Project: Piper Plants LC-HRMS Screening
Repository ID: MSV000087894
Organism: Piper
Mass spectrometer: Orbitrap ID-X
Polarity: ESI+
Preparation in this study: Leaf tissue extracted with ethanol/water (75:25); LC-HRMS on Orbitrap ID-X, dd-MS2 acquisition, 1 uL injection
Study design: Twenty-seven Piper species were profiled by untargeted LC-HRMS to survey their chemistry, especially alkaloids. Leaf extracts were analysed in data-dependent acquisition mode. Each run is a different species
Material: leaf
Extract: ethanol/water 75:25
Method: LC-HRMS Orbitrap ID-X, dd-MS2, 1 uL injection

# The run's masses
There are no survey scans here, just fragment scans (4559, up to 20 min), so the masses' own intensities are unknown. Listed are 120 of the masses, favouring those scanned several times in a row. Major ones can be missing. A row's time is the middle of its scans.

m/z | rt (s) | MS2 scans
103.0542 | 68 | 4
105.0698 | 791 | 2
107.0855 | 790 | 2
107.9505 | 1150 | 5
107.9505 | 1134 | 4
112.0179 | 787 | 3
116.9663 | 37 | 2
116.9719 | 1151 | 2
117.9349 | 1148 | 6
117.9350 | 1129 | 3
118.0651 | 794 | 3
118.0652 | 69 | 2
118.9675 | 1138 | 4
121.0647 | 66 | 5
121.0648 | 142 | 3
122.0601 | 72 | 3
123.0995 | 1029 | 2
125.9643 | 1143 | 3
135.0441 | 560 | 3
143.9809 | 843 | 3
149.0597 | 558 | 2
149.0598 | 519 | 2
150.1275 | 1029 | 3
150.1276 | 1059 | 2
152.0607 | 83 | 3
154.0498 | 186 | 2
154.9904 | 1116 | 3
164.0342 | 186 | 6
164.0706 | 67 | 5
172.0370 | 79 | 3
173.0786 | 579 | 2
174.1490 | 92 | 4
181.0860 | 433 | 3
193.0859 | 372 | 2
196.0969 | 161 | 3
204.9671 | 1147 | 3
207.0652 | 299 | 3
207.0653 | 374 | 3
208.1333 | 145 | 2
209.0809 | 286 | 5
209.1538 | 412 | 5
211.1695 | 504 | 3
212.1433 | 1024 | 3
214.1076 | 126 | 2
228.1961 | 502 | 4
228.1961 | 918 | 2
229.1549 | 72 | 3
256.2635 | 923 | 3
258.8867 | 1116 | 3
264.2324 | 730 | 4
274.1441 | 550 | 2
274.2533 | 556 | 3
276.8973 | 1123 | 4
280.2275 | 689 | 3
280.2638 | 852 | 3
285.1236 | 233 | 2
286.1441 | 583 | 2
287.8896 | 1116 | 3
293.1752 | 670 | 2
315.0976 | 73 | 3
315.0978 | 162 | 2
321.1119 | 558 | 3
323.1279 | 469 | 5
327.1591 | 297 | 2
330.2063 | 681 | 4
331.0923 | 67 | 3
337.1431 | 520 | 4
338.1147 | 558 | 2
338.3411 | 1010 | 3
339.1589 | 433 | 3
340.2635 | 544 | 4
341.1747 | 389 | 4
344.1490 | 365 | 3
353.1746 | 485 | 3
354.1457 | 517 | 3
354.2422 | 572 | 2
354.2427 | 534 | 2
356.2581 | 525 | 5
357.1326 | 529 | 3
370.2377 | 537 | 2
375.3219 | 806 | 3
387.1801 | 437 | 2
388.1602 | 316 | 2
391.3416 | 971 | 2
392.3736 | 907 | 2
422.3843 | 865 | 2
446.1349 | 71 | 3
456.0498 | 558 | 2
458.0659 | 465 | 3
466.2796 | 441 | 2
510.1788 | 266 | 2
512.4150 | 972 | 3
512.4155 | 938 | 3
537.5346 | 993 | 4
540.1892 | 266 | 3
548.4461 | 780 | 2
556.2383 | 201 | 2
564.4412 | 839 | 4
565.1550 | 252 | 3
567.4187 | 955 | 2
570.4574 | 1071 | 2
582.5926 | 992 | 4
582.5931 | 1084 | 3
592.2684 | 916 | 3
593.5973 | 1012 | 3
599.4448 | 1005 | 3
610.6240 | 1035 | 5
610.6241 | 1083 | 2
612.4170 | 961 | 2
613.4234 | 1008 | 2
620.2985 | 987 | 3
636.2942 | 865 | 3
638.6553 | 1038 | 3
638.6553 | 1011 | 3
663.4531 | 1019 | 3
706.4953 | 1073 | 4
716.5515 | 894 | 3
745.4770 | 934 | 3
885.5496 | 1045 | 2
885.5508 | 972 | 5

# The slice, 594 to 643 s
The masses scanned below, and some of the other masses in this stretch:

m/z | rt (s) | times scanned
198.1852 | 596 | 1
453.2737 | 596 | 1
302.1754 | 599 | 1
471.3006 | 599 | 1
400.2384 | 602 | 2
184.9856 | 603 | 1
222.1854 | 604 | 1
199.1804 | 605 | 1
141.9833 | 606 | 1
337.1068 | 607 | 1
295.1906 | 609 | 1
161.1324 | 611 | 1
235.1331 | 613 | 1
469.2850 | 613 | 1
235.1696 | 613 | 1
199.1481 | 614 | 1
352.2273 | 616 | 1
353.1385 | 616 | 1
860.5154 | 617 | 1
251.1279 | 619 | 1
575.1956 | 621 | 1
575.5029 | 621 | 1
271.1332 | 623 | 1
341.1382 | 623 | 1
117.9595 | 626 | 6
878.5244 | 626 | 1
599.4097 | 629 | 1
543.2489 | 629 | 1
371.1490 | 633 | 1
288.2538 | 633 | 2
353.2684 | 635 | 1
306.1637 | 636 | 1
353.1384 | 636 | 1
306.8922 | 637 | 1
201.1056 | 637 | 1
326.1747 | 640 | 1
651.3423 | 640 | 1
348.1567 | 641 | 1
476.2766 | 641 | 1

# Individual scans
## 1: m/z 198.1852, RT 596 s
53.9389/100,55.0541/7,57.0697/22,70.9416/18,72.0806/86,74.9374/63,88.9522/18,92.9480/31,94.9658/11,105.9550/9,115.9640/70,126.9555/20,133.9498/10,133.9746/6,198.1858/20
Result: C12H24NO+; most likely C12H23NO as [M+H]+. No structure assigned. Much of the strong signal is not assigned to this ion.

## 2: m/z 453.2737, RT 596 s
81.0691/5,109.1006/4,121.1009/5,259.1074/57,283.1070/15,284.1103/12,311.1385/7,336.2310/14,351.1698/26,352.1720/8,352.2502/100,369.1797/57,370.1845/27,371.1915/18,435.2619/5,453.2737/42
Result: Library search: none. Ranked ion formulas (unconfirmed): C27H37N2O4+ 0.26. Fragments with one fitting formula: 81.0691 C6H9+.

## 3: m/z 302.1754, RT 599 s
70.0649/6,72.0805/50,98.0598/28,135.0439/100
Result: [M+H]+ of C18H23NO3; best candidate, uncertain: Piperamide-C7:1, O=C(CCCCC=Cc1ccc2c(c1)OCO2)N1CCCC1. Estimated probability 0.58. Likely class: Benzodioxoles.
Annotated peaks: m/z 70.0649 C4H8N+; m/z 72.0805 C4H10N+; m/z 98.0598 C5H8NO+; m/z 135.0439 C8H7O2+
Candidates for C18H23NO3 [M+H]+, with the chance of each: Piperamide-C7:1, O=C(CCCCC=Cc1ccc2c(c1)OCO2)N1CCCC1 0.58; CC(=CCC(=O)N1CCCC1)CCc1ccc2c(c1)OCO2 (in silico) 0.03; not listed 0.39

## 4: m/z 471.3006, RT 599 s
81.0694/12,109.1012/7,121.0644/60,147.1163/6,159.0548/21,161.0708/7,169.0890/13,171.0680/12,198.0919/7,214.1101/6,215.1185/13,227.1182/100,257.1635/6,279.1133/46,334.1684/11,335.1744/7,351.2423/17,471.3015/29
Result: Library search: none. Formula: undetermined. Fragments with one fitting formula: 147.1163 C11H15+, 121.0644 C8H9O+, 109.1012 C8H13+, 81.0694 C6H9+.

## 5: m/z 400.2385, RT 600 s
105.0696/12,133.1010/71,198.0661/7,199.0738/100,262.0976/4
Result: Ion formula probably C26H30N3O+. Estimated probability 0.51.
Annotated peaks: m/z 105.0696 C8H9+; m/z 133.1010 C10H13+; m/z 198.0661 C11H8N3O+; m/z 199.0738 C11H9N3O+•; m/z 262.0976 C16H12N3O+

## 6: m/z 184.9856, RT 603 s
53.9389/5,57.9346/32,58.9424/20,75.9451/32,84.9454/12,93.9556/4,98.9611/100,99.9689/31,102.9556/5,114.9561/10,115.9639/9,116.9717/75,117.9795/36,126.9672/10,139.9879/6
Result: Likely inorganic or metal-containing ion. Estimated probability 0.80.

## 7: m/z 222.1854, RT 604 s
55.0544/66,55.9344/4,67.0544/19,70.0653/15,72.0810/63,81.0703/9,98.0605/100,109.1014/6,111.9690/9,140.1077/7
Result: The ion is C14H24NO+. Estimated probability 1.00. Likely class: Pyrrolidines.
Annotated peaks: m/z 55.0544 C4H7+; m/z 67.0544 C5H7+; m/z 70.0653 C4H8N+; m/z 72.0810 C4H10N+; m/z 81.0703 C6H9+; m/z 98.0605 C5H8NO+; m/z 109.1014 C8H13+; m/z 140.1077 C8H14NO+ (loss of C6H10)

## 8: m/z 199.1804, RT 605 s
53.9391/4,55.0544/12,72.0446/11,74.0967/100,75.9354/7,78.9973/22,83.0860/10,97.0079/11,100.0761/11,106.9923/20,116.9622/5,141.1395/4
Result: Ion formula probably C11H23N2O+. This spectrum alone may not be enough to confirm it. Estimated probability 0.84.
Annotated peaks: m/z 55.0544 C4H7+; m/z 72.0446 C3H6NO+; m/z 74.0967 C4H12N+; m/z 83.0860 C6H11+; m/z 100.0761 C5H10NO+ (loss of C6H13N)
Candidates for C11H22N2O [M+H]+, with the chance of each: 3-cyclohexyl-1,1-diethylurea, CCN(CC)C(=O)NC1CCCCC1 0.14; not listed 0.86

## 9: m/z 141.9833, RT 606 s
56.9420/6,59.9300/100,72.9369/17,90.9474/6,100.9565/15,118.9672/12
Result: Likely inorganic or metal-containing ion. Estimated probability 0.80.

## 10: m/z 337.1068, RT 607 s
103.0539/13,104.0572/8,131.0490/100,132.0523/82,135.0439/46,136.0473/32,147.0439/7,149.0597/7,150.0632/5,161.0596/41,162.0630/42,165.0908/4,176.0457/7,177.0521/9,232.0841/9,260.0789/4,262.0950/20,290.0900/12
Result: Likely Hinokinin, O=C1OCC(Cc2ccc3c(c2)OCO3)C1Cc1ccc2c(c1)OCO2 (C20H18O6, [M+H-H2O]+). Estimated probability 0.72.
Annotated peaks: m/z 103.0539 C8H7+; m/z 131.0490 C9H7O+; m/z 135.0439 C8H7O2+ methylenedioxybenzyl or methoxybenzoyl; m/z 147.0439 C9H7O2+; m/z 149.0597 C9H9O2+; m/z 161.0596 C10H9O2+
Candidates for C20H18O6 [M+H-H2O]+, with the chance of each: Hinokinin, O=C1OCC(Cc2ccc3c(c2)OCO3)C1Cc1ccc2c(c1)OCO2 0.72; not listed 0.28

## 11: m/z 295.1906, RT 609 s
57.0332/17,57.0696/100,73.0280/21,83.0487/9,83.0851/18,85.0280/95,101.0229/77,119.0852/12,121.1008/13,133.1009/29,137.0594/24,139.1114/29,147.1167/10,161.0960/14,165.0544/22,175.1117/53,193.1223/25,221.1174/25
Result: The ion is C17H27O4+. Estimated probability 1.00.
Annotated peaks: m/z 57.0332 C3H5O+; m/z 57.0696 C4H9+; m/z 73.0280 C3H5O2+; m/z 83.0487 C5H7O+; m/z 83.0851 C6H11+; m/z 85.0280 C4H5O2+; m/z 101.0229 C4H5O3+; m/z 119.0852 C9H11+; m/z 121.1008 C9H13+; m/z 133.1009 C10H13+; m/z 137.0594 C8H9O2+; m/z 139.1114 C9H15O+; m/z 147.1167 C11H15+; m/z 161.0960 C11H13O+; m/z 165.0544 C9H9O3+; m/z 175.1117 C12H15O+; m/z 193.1223 C12H17O2+; m/z 221.1174 C13H17O3+ (loss of C4H10O)

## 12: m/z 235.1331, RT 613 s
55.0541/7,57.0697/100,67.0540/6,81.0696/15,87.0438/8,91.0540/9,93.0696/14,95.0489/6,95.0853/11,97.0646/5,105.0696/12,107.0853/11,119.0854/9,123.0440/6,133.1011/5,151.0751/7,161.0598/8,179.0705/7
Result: The ion is C14H19O3+. Estimated probability 0.99.
Annotated peaks: m/z 55.0541 C4H7+; m/z 57.0697 C4H9+; m/z 67.0540 C5H7+; m/z 81.0696 C6H9+; m/z 87.0438 C4H7O2+; m/z 91.0540 C7H7+; m/z 93.0696 C7H9+; m/z 95.0489 C6H7O+; m/z 95.0853 C7H11+; m/z 97.0646 C6H9O+; m/z 105.0696 C8H9+; m/z 107.0853 C8H11+; m/z 119.0854 C9H11+; m/z 123.0440 C7H7O2+; m/z 133.1011 C10H13+; m/z 151.0751 C9H11O2+ (loss of C5H8O); m/z 161.0598 C10H9O2+ (loss of C4H10O); m/z 179.0705 C10H11O3+ (loss of C4H8)

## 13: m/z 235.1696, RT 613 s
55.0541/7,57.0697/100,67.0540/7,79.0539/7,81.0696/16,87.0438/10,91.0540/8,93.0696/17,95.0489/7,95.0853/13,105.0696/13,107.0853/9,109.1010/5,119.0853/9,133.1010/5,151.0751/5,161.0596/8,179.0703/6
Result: C15H23O2+; most likely C15H22O2 as [M+H]+. No structure assigned. Estimated probability 0.83.
Annotated peaks: m/z 55.0541 C4H7+; m/z 57.0697 C4H9+; m/z 67.0540 C5H7+; m/z 79.0539 C6H7+; m/z 81.0696 C6H9+; m/z 87.0438 C4H7O2+; m/z 91.0540 C7H7+; m/z 93.0696 C7H9+; m/z 95.0489 C6H7O+; m/z 95.0853 C7H11+; m/z 105.0696 C8H9+; m/z 107.0853 C8H11+; m/z 109.1010 C8H13+; m/z 119.0853 C9H11+; m/z 133.1010 C10H13+; m/z 151.0751 C9H11O2+ (loss of C6H12)

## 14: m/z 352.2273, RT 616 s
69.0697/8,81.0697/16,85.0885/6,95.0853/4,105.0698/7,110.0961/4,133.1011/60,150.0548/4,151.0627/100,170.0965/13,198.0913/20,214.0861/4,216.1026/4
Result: C23H30NO2+; most likely C23H29NO2 as [M+H]+. No structure assigned. Estimated probability 0.83.
Annotated peaks: m/z 69.0697 C5H9+; m/z 81.0697 C6H9+; m/z 95.0853 C7H11+; m/z 105.0698 C8H9+; m/z 110.0961 C7H12N+; m/z 133.1011 C10H13+; m/z 150.0548 C8H8NO2+; m/z 151.0627 C8H9NO2+•; m/z 170.0965 C12H12N+; m/z 198.0913 C13H12NO+; m/z 214.0861 C13H12NO2+

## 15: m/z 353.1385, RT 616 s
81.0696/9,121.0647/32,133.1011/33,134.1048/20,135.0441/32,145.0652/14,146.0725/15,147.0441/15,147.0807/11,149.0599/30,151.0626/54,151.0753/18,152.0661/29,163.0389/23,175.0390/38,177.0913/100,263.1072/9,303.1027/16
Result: The ion is C21H21O5+. Estimated probability 1.00.
Annotated peaks: m/z 81.0696 C6H9+; m/z 121.0647 C8H9O+; m/z 133.1011 C10H13+; m/z 135.0441 C8H7O2+; m/z 145.0652 C10H9O+; m/z 146.0725 C10H10O+•; m/z 147.0441 C9H7O2+; m/z 147.0807 C10H11O+; m/z 149.0599 C9H9O2+; m/z 151.0753 C9H11O2+; m/z 163.0389 C9H7O3+; m/z 175.0390 C10H7O3+; m/z 177.0913 C11H13O2+; m/z 263.1072 C18H15O2+ (loss of C3H6O3)

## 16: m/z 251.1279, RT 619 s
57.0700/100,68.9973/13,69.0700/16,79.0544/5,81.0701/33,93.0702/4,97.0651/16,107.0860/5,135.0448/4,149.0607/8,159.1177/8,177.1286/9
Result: C14H19O4+; most likely C14H18O4 as [M+H]+. No structure assigned. Estimated probability 0.99.
Annotated peaks: m/z 57.0700 C4H9+; m/z 68.9973 C3HO2+; m/z 69.0700 C5H9+; m/z 79.0544 C6H7+; m/z 81.0701 C6H9+; m/z 93.0702 C7H9+; m/z 97.0651 C6H9O+; m/z 107.0860 C8H11+; m/z 135.0448 C8H7O2+
Candidates for C14H18O4 [M+H]+, with the chance of each: 3,6-ditert-butylfuro[3,2-b]furan-2,5-dione, CC(C)(C)C1=C2OC(=O)C(C(C)(C)C)=C2OC1=O 0.10; 1,4-ditert-butylfuro[3,4-c]furan-3,6-dione, CC(C)(C)C1=C2C(=O)OC(C(C)(C)C)=C2C(=O)O1 0.07; C=CC1(C)COC(=O)C12OC(C(C)CC)=CC2=O 0.06; not listed 0.77

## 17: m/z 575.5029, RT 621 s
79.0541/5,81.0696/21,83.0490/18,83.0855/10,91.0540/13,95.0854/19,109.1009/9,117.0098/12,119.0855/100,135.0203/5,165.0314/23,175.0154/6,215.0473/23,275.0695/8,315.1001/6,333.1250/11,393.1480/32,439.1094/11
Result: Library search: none. Formula: undetermined. Fragments with one fitting formula: 119.0855 C9H11+, 109.1009 C8H13+, 95.0854 C7H11+, 91.0540 C7H7+, 83.0855 C6H11+, 83.0490 C5H7O+, 81.0696 C6H9+.

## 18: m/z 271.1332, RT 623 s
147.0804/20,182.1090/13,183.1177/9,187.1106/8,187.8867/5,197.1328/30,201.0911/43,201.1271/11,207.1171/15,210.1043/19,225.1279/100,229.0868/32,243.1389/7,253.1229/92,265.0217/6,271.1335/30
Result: C17H19O3+; most likely C17H18O3 as [M+H]+. No structure assigned. Estimated probability 0.79.
Annotated peaks: m/z 147.0804 C10H11O+; m/z 182.1090 C14H14+•; m/z 187.1106 C13H15O+ (loss of C4H4O2); m/z 197.1328 C15H17+ (loss of C2H2O3); m/z 201.0911 C13H13O2+ (loss of C4H6O); m/z 201.1271 C14H17O+ (loss of C3H2O2); m/z 207.1171 C16H15+ (loss of CH2O2 + H2O); m/z 210.1043 C15H14O+•; m/z 225.1279 C16H17O+ (loss of CH2O2); m/z 271.1335 C17H19O3+ (precursor)

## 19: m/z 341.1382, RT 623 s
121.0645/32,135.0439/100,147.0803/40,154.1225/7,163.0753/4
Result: C20H21O5+; most likely C20H20O5 as [M+H]+. No structure assigned. Estimated probability 0.88.
Annotated peaks: m/z 121.0645 C8H9O+; m/z 135.0439 C8H7O2+; m/z 147.0803 C10H11O+; m/z 163.0753 C10H11O2+

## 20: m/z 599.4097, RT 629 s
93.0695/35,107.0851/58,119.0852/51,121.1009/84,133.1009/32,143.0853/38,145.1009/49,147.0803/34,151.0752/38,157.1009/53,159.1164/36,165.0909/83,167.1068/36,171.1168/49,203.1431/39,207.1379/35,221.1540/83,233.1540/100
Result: Ion formula probably C40H55O4+. Estimated probability 0.79.
Annotated peaks: m/z 93.0695 C7H9+; m/z 107.0851 C8H11+; m/z 119.0852 C9H11+; m/z 121.1009 C9H13+; m/z 133.1009 C10H13+; m/z 143.0853 C11H11+; m/z 145.1009 C11H13+; m/z 147.0803 C10H11O+; m/z 151.0752 C9H11O2+; m/z 157.1009 C12H13+; m/z 159.1164 C12H15+; m/z 165.0909 C10H13O2+; m/z 167.1068 C10H15O2+; m/z 171.1168 C13H15+; m/z 203.1431 C14H19O+; m/z 207.1379 C13H19O2+; m/z 221.1540 C14H21O2+; m/z 233.1540 C15H21O2+

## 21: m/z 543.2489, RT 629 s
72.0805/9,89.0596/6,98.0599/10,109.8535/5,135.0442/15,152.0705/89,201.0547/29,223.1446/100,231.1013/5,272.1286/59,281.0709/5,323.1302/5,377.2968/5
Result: Ion formula probably C32H35N2O6+. Estimated probability 0.79. Likely class: Benzodioxoles.
Annotated peaks: m/z 72.0805 C4H10N+; m/z 98.0599 C5H8NO+; m/z 135.0442 C8H7O2+; m/z 152.0705 C8H10NO2+; m/z 201.0547 C12H9O3+; m/z 223.1446 C12H19N2O2+; m/z 231.1013 C14H15O3+; m/z 272.1286 C16H18NO3+

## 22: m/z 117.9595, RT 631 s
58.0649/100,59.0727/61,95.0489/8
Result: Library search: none. Formula: undetermined.

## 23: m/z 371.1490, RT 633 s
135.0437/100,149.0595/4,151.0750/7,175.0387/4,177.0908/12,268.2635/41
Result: [M+H]+ of C21H22O6; best candidate, uncertain: Kusunokinin, COc1ccc(CC2COC(=O)C2Cc2ccc3c(c2)OCO3)cc1OC. Estimated probability 0.54. Likely class: Furanoid lignans.
Annotated peaks: m/z 135.0437 C8H7O2+; m/z 149.0595 C9H9O2+; m/z 151.0750 C9H11O2+; m/z 175.0387 C10H7O3+; m/z 177.0908 C11H13O2+
Candidates for C21H22O6 [M+H]+, with the chance of each: Kusunokinin, COc1ccc(CC2COC(=O)C2Cc2ccc3c(c2)OCO3)cc1OC 0.54; not listed 0.46

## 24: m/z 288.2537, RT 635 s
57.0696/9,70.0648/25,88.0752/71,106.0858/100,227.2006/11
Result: C16H33NO3, seen as [M+H]+. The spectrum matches Lauryl diethanolamide, CCCCCCCCCCCC(=O)N(CCO)CCO (MSI level 2). Chain isomers are possible. (Fatty Acyls).
Annotated peaks: m/z 57.0696 C4H9+; m/z 70.0648 C4H8N+; m/z 88.0752 C4H10NO+; m/z 106.0858 C4H12NO2+; m/z 227.2006 C14H27O2+ (loss of C2H7NO)

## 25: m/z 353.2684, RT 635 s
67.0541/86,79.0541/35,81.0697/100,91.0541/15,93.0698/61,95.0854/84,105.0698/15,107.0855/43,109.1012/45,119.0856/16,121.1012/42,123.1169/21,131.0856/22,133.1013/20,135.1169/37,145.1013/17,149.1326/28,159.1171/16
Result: Lipid MG 18:3 (C21H36O4, [M+H]+); chains and positions are not fixed. Estimated probability 0.92.
Annotated peaks: m/z 67.0541 C5H7+; m/z 79.0541 C6H7+; m/z 81.0697 C6H9+; m/z 91.0541 C7H7+; m/z 93.0698 C7H9+; m/z 95.0854 C7H11+; m/z 105.0698 C8H9+; m/z 107.0855 C8H11+; m/z 109.1012 C8H13+; m/z 119.0856 C9H11+; m/z 121.1012 C9H13+; m/z 123.1169 C9H15+; m/z 131.0856 C10H11+; m/z 133.1013 C10H13+; m/z 135.1169 C10H15+; m/z 145.1013 C11H13+; m/z 149.1326 C11H17+; m/z 159.1171 C12H15+

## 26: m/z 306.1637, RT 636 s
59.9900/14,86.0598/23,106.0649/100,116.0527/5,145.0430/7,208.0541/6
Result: Tentative: buprofezin (C16H23N3OS, [M+H]+), CC(C)N1C(=O)N(c2ccccc2)CSC1=NC(C)(C)C, or a close isomer.
Annotated peaks: m/z 86.0598 C4H8NO+; m/z 106.0649 C7H8N+; m/z 116.0527 C5H10NS+; m/z 145.0430 C5H9N2OS+; m/z 208.0541 C9H10N3OS+ (loss of C7H14)

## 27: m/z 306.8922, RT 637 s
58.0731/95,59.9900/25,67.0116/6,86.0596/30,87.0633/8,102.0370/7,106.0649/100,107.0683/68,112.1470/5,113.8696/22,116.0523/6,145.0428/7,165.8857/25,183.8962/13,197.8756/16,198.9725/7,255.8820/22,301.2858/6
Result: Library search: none. Formula: undetermined. Fragments with one fitting formula: 106.0649 C7H8N+, 86.0596 C4H8NO+.

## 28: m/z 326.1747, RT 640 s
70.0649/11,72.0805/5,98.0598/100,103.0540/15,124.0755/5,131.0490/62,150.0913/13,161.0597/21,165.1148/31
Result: The ion is C20H24NO3+. Estimated probability 1.00. Likely class: Benzodioxoles.
Annotated peaks: m/z 70.0649 C4H8N+; m/z 72.0805 C4H10N+; m/z 98.0598 C5H8NO+; m/z 103.0540 C8H7+; m/z 124.0755 C7H10NO+; m/z 131.0490 C9H7O+; m/z 150.0913 C9H12NO+; m/z 161.0597 C10H9O2+; m/z 165.1148 C10H15NO+•

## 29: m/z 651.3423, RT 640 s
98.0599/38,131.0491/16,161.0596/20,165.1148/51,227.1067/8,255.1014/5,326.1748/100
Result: The ion is C40H47N2O6+. Estimated probability 0.96. Likely class: Benzodioxoles.
Annotated peaks: m/z 98.0599 C5H8NO+; m/z 131.0491 C9H7O+; m/z 161.0596 C10H9O2+; m/z 165.1148 C10H15NO+•; m/z 227.1067 C15H15O2+; m/z 255.1014 C16H15O3+; m/z 326.1748 C20H24NO3+

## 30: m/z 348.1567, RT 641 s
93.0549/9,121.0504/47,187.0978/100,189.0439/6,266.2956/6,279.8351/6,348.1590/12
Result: [M+Na]+ of C20H23NO3; best candidate, uncertain: O=C(C=CC=CCCC=Cc1ccc2c(c1)OCO2)N1CCCC1. Estimated probability 0.66. Likely class: Benzodioxoles. This ion alone may not settle the call.
Annotated peaks: m/z 93.0549 C3H9O3+; m/z 187.0978 C12H13NO+•; m/z 348.1590 C20H23NNaO3+ (precursor)

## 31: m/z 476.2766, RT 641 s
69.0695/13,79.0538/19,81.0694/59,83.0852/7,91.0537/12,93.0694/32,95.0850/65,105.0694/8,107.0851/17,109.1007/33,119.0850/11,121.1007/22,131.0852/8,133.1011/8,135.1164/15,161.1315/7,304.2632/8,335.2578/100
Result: lysophosphatidylethanolamine; LPE 18:3; C23H42NO7P; [M+H]+. Double-bond position and branching are not determined.
Annotated peaks: m/z 69.0695 C5H9+; m/z 79.0538 C6H7+; m/z 81.0694 C6H9+; m/z 83.0852 C6H11+; m/z 91.0537 C7H7+; m/z 93.0694 C7H9+; m/z 95.0850 C7H11+; m/z 105.0694 C8H9+; m/z 107.0851 C8H11+; m/z 109.1007 C8H13+; m/z 119.0850 C9H11+; m/z 121.1007 C9H13+; m/z 131.0852 C10H11+; m/z 133.1011 C10H13+; m/z 135.1164 C10H15+; m/z 161.1315 C12H17+; m/z 304.2632 C20H34NO+; m/z 335.2578 C21H35O3+

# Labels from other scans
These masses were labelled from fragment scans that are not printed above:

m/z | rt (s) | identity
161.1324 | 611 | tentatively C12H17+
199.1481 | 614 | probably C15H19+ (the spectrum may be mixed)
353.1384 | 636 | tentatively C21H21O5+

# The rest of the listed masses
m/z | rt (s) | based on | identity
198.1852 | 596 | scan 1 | probably C12H23NO [M+H]+ (the spectrum may be mixed)
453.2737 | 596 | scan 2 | unlabelled
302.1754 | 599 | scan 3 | tentatively Piperamide-C7:1, C18H23NO3 [M+H]+
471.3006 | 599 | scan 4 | unlabelled
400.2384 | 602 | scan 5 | tentatively C26H30N3O+
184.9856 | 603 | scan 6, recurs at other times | probably an inorganic or metal-containing ion (perhaps background, or a peak's tail)
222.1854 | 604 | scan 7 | C14H24NO+
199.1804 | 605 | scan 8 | tentatively C11H23N2O+
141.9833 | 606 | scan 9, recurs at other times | probably an inorganic or metal-containing ion (perhaps background, or a peak's tail)
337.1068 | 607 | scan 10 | likely Hinokinin, C20H18O6 [M+H-H2O]+
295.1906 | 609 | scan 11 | C17H27O4+
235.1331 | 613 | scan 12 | C14H19O3+
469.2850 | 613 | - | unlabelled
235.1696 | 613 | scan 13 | probably C15H22O2 [M+H]+
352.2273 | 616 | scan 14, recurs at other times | probably C23H29NO2 [M+H]+ (perhaps background, or a peak's tail)
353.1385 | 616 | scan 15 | C21H21O5+
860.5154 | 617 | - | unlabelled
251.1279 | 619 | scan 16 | probably C14H18O4 [M+H]+
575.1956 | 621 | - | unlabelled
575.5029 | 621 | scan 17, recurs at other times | unlabelled (perhaps background, or a peak's tail)
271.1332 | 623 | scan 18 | probably C17H18O3 [M+H]+
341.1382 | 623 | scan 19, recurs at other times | probably C20H20O5 [M+H]+ (perhaps background, or a peak's tail)
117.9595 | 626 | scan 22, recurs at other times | unlabelled (perhaps background, or a peak's tail)
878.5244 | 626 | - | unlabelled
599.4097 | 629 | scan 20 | tentatively C40H55O4+
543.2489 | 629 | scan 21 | tentatively C32H35N2O6+
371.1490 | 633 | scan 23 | tentatively Kusunokinin, C21H22O6 [M+H]+
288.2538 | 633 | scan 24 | putatively Lauryl diethanolamide or an isomer, C16H33NO3 [M+H]+, usually a lab contaminant
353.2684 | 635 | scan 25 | MG 18:3, C21H36O4 [M+H]+
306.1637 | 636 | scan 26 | tentatively buprofezin or an isomer, C16H23N3OS [M+H]+
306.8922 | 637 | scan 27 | unlabelled
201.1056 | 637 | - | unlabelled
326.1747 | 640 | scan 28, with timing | probably [M+H]+ of the molecule that gives 348.1567 (tentatively O=C(C=CC=CCCC=Cc1ccc2c(c1)OCO2)N1CCCC1)
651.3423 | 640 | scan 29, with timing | probably [2M+H]+ of the molecule that gives 348.1567 (tentatively O=C(C=CC=CCCC=Cc1ccc2c(c1)OCO2)N1CCCC1)
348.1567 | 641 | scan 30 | tentatively O=C(C=CC=CCCC=Cc1ccc2c(c1)OCO2)N1CCCC1, C20H23NO3 [M+Na]+
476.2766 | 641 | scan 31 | LPE 18:3, C23H42NO7P [M+H]+

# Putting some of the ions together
- At 641 s, 3 masses probably come from one molecule, tentatively O=C(C=CC=CCCC=Cc1ccc2c(c1)OCO2)N1CCCC1 (C20H23NO3): 348.1567 [M+Na]+, 326.1747 [M+H]+ and 651.3423 [2M+H]+.